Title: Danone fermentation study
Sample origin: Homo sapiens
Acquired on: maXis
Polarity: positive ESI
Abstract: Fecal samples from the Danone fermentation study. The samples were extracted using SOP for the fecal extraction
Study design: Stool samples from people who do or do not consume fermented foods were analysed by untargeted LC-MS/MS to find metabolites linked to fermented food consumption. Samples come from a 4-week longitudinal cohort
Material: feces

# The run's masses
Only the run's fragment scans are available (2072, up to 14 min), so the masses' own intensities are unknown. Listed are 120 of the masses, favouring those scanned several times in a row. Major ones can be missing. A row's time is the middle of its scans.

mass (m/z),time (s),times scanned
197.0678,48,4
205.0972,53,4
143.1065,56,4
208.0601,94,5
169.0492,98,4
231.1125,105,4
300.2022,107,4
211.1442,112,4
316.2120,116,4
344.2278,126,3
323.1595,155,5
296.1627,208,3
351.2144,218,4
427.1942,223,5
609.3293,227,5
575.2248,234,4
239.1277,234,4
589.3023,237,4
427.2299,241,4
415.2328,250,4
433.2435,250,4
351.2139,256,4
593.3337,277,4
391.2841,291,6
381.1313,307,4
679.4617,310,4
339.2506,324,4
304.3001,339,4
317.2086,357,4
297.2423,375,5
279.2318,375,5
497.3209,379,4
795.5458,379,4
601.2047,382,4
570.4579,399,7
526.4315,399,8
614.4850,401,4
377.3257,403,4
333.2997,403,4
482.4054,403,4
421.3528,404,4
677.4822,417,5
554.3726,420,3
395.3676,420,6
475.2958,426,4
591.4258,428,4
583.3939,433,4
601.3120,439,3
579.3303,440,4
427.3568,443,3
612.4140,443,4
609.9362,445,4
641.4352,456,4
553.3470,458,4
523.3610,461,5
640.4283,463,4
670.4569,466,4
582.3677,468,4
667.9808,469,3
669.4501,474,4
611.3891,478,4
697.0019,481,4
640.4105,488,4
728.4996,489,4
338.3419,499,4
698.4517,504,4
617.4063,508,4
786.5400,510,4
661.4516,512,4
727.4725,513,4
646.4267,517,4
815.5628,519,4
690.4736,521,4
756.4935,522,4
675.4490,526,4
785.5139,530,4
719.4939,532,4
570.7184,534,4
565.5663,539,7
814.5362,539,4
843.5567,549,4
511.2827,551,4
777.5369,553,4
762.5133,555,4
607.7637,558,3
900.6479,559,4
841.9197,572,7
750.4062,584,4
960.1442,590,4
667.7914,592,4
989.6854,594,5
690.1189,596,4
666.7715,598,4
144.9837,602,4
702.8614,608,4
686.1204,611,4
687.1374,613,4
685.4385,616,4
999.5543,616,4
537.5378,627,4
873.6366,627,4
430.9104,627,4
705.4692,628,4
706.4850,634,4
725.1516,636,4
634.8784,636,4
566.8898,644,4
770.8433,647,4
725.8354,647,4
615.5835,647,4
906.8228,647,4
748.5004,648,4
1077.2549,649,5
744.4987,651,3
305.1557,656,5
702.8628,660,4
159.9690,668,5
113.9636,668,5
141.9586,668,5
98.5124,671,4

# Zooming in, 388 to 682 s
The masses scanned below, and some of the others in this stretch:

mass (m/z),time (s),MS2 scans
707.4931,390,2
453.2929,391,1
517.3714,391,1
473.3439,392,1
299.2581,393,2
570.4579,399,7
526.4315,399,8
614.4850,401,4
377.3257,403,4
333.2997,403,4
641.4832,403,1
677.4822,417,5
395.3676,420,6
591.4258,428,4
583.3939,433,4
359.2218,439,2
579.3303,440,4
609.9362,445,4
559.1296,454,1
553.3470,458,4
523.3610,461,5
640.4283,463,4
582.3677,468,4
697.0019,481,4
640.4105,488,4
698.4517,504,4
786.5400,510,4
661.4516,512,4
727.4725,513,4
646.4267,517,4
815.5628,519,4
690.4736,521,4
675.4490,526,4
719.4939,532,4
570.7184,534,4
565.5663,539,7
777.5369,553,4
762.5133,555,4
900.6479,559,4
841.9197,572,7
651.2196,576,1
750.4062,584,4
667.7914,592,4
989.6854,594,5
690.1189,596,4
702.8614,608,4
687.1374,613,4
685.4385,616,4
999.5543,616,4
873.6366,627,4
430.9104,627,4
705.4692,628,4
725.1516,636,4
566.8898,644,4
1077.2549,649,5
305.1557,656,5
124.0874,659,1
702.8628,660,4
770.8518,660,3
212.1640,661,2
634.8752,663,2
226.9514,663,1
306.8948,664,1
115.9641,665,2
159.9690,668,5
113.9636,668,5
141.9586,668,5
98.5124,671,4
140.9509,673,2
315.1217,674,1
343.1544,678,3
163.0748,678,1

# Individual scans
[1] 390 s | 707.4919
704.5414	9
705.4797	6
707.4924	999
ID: Best ion formula, uncertain: C35H72NaO12+. This ion alone may not settle the call.

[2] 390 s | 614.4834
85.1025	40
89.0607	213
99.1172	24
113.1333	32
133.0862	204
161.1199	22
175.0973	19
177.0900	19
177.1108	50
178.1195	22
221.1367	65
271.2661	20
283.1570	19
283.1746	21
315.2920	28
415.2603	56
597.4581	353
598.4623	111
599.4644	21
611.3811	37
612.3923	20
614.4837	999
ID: [M+NH4]+ of C31H64O10; a weak lead is CCCCCCCCCCCCCOCCOCCOCCOCCOCCOCCOCCOCCOCCO or something close to it. (p = 0.51). Class: Organooxygen compounds.
Structure candidates for C31H64O10 [M+NH4]+, most likely first: CCCCCCCCCCCCCOCCOCCOCCOCCOCCOCCOCCOCCOCCO 37%; CC(C)CCCCCCCCCCOCCOCCOCCOCCOCCOCCOCCOCCOCCO 6%; CCCCCCCCCCC(C)COCCOCCOCCOCCOCCOCCOCCOCCOCCO 4%; not listed 53%

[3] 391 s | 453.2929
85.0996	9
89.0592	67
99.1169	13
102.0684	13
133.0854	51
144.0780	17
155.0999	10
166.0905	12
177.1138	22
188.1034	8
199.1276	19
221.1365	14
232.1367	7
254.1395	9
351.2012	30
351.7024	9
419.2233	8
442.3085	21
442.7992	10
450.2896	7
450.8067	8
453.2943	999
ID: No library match. No confident formula. Small ions: 99.1169 C7H15+, 89.0592 C4H9O2+. Commonly read as 89.0592 (polyethylene glycol unit), though other structures fit.

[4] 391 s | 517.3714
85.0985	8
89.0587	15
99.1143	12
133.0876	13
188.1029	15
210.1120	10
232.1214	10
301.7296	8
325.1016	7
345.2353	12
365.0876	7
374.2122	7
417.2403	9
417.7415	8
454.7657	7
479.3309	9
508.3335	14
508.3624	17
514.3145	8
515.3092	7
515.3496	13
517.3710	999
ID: Best ion formula, uncertain: C26H54NaO8+. A better scan would help confirm this.

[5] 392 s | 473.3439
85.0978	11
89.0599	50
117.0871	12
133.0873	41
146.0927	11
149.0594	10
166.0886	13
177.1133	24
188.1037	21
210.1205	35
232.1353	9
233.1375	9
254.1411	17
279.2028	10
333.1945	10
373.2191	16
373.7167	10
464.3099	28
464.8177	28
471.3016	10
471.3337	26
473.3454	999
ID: Best ion formula, uncertain: C24H50NaO7+. A better scan would help confirm this.

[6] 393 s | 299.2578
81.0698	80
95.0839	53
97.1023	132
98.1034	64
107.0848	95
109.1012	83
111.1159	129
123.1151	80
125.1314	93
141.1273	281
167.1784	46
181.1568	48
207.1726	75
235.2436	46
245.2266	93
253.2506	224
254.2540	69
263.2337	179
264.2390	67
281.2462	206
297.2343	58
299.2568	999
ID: Composition C18H35O3+; not identified further. A better scan would help confirm this.

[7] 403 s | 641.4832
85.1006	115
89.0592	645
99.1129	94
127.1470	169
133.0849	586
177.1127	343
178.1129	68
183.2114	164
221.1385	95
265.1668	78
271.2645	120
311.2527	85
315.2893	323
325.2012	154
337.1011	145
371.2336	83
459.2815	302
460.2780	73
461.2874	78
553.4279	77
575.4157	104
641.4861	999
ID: Likely formula C33H68O11 ([M+H]+, ion C33H69O11+). (p = 0.92). Class: Organooxygen compounds.
Structure candidates for C33H68O11 [M+H]+, most likely first: C13-Alcohol-10-ethoxylate, CCCCCCCCCCCCCOCCOCCOCCOCCOCCOCCOCCOCCOCCOCCO 33%; CC(C)CCCCCCCCCCOCCOCCOCCOCCOCCOCCOCCOCCOCCOCCO 3%; not listed 64%

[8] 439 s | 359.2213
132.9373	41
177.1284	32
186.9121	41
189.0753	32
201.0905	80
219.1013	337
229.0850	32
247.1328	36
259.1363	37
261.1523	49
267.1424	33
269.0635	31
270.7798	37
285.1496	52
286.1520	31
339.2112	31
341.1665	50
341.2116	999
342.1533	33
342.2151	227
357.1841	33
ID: Best ion formula, uncertain: C22H31O4+. The call may need more than this one scan. (p = 0.63)

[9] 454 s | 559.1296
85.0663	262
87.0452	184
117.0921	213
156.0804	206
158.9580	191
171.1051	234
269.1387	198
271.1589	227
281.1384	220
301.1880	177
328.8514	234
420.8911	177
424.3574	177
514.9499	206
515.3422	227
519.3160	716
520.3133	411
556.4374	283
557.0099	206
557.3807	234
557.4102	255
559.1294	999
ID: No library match. No confident formula. Small ions: 156.0804 C11H10N+, 117.0921 C6H13O2+.

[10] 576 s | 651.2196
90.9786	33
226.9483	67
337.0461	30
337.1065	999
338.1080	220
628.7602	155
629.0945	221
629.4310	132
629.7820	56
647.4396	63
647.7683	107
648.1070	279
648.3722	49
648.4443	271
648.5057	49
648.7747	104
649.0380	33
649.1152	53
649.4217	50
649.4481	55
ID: Composition C36H36NaO10+; not identified further. Much of the strong signal is not assigned to this ion.

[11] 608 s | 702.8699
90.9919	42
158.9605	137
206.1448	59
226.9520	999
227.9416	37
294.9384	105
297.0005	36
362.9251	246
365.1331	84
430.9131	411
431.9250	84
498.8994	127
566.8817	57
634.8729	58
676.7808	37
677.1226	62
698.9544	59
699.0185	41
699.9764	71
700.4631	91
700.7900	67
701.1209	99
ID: Reads as salt cluster ion (C10H6O16F6Na9+). (p = 0.91)

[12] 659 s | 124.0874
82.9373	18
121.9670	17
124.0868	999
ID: Best ion formula, uncertain: C6H10N3+. A better scan would help confirm this.

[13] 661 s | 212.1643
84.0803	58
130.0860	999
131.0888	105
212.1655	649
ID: Likely formula C12H21NO2 ([M+H]+, ion C12H22NO2+). (p = 0.86).
Structure candidates for C12H21NO2 [M+H]+, most likely first: cyclohexyl piperidine-2-carboxylate, O=C(OC1CCCCC1)C1CCCCN1 19%; 1-cyclohexylpiperidine-2-carboxylic acid, O=C(O)C1CCCCN1C1CCCCC1 8%; not listed 73%

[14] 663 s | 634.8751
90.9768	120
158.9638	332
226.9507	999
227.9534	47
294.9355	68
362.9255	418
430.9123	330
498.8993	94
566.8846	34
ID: Reads as salt cluster ion. (p = 0.80)

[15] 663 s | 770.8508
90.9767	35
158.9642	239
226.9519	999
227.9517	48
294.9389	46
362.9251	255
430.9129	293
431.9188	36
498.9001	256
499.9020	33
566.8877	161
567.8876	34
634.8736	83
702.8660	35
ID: Reads as salt cluster ion. (p = 0.90)

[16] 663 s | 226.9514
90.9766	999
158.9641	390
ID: Reads as salt cluster ion. (p = 0.80)

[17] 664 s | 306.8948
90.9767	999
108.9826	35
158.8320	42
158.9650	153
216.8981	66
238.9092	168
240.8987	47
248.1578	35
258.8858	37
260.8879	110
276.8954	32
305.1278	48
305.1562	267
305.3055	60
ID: Reads as inorganic or metal-containing ion. (p = 0.80)

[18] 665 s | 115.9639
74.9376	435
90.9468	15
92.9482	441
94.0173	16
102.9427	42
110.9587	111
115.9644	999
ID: Reads as inorganic or metal-containing ion. (p = 0.80)

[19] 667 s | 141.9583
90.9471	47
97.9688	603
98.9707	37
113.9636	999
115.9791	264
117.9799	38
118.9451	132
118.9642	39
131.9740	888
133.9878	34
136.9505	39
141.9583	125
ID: Reads as inorganic or metal-containing ion. (p = 0.80)

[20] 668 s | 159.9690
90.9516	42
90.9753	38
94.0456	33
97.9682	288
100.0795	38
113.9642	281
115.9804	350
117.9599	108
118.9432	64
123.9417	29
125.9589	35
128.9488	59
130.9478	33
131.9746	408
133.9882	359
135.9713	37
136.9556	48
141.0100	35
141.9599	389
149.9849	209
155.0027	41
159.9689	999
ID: Reads as inorganic or metal-containing ion. (p = 0.80)

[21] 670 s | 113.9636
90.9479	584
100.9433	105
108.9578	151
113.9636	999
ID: Reads as iron adduct ion (FeC2H4NO+). A better scan would help confirm this. (p = 0.94)

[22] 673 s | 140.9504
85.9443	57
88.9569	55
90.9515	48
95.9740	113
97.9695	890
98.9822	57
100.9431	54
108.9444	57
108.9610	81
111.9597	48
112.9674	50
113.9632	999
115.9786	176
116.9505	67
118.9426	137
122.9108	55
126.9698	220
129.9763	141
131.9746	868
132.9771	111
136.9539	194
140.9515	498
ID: Reads as inorganic or metal-containing ion. (p = 0.80)

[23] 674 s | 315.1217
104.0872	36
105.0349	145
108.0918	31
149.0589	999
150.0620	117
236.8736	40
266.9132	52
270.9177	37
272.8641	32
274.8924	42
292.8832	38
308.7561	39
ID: Best ion formula, uncertain: C18H19O5+. A better scan would help confirm this.

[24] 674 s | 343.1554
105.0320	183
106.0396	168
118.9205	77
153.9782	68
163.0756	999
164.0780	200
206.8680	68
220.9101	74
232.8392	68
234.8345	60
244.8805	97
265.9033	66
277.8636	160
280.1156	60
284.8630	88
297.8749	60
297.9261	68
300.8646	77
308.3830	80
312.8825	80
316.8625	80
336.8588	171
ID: [M+H]+ of C20H22O5; a weak lead is Di(propylene glycol) dibenzoate, CC(COCC(C)OC(=O)c1ccccc1)OC(=O)c1ccccc1 or something close to it. (p = 0.58).
Structure candidates for C20H22O5 [M+H]+, most likely first: Di(propylene glycol) dibenzoate, CC(COCC(C)OC(=O)c1ccccc1)OC(=O)c1ccccc1 32%; not listed 68%

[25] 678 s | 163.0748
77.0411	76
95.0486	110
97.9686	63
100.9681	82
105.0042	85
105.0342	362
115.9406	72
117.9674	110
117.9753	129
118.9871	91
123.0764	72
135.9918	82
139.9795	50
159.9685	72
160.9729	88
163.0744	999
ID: Composition C10H11O2+; not identified further. Possibly formed in the source.

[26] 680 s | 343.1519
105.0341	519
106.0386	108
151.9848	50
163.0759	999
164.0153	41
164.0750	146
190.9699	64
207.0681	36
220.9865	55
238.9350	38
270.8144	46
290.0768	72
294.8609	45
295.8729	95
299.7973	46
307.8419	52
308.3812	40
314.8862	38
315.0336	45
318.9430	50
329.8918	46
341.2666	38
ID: [M+H]+ of C20H22O5; a weak lead is Di(propylene glycol) dibenzoate, CC(COCC(C)OC(=O)c1ccccc1)OC(=O)c1ccccc1 or something close to it. A better scan would help confirm this. (p = 0.70).
Structure candidates for C20H22O5 [M+H]+, most likely first: Di(propylene glycol) dibenzoate, CC(COCC(C)OC(=O)c1ccccc1)OC(=O)c1ccccc1 47%; 2-(2-benzoyloxypropoxy)propyl benzoate, CC(COC(=O)c1ccccc1)OCC(C)OC(=O)c1ccccc1 7%; 3-(3-benzoyloxypropoxy)propyl benzoate, O=C(OCCCOCCCOC(=O)c1ccccc1)c1ccccc1 5%; not listed 41%

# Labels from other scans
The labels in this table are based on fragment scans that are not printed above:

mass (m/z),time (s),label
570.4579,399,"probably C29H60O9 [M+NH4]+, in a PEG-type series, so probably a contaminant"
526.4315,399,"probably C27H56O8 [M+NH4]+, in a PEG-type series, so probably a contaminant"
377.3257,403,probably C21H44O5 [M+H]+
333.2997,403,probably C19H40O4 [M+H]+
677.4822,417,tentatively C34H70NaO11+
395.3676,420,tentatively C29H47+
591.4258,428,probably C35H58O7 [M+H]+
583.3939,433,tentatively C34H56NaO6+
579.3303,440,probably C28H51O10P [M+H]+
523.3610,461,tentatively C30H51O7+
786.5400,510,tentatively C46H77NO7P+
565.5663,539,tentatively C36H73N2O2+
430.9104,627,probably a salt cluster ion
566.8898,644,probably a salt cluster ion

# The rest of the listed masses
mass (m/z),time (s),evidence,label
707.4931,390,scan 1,tentatively C35H72NaO12+
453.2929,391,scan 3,unknown
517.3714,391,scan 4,tentatively C26H54NaO8+
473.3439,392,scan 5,tentatively C24H50NaO7+
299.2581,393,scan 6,probably C18H35O3+
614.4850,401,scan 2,"tentatively CCCCCCCCCCCCCOCCOCCOCCOCCOCCOCCOCCOCCOCCO or an isomer, C31H64O10 [M+NH4]+, usually a lab contaminant"
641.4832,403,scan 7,probably C33H68O11 [M+H]+
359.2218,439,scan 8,tentatively C22H31O4+
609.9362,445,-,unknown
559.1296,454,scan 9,unknown
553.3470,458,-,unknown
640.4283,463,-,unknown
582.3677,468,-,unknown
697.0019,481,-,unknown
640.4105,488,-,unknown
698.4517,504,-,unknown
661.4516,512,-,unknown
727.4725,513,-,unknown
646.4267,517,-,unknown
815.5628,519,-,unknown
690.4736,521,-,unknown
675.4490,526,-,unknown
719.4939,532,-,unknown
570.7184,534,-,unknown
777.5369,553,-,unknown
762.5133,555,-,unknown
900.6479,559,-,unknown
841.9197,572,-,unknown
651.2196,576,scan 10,probably C36H36NaO10+ (the spectrum may be mixed)
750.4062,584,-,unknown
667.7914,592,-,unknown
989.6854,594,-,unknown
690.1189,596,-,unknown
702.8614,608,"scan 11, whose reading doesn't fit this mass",unknown
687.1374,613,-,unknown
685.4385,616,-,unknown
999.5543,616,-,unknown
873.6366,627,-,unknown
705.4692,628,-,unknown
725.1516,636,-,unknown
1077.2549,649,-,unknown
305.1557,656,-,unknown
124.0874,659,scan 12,tentatively C6H10N3+
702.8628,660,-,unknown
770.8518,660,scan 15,probably a salt cluster ion
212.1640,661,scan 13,probably C12H21NO2 [M+H]+
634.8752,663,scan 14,probably a salt cluster ion
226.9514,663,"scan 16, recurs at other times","probably a salt cluster ion (perhaps background, or a peak's tail)"
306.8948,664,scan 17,probably an inorganic or metal-containing ion
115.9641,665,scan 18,probably an inorganic or metal-containing ion
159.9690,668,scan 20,probably an inorganic or metal-containing ion
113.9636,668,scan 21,probably an iron adduct ion
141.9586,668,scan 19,probably an inorganic or metal-containing ion
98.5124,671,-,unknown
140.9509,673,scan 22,probably an inorganic or metal-containing ion
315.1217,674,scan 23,tentatively C18H19O5+
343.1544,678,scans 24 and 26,"tentatively Di(propylene glycol) dibenzoate or an isomer, C20H22O5 [M+H]+, usually a lab contaminant"
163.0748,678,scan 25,probably C10H11O2+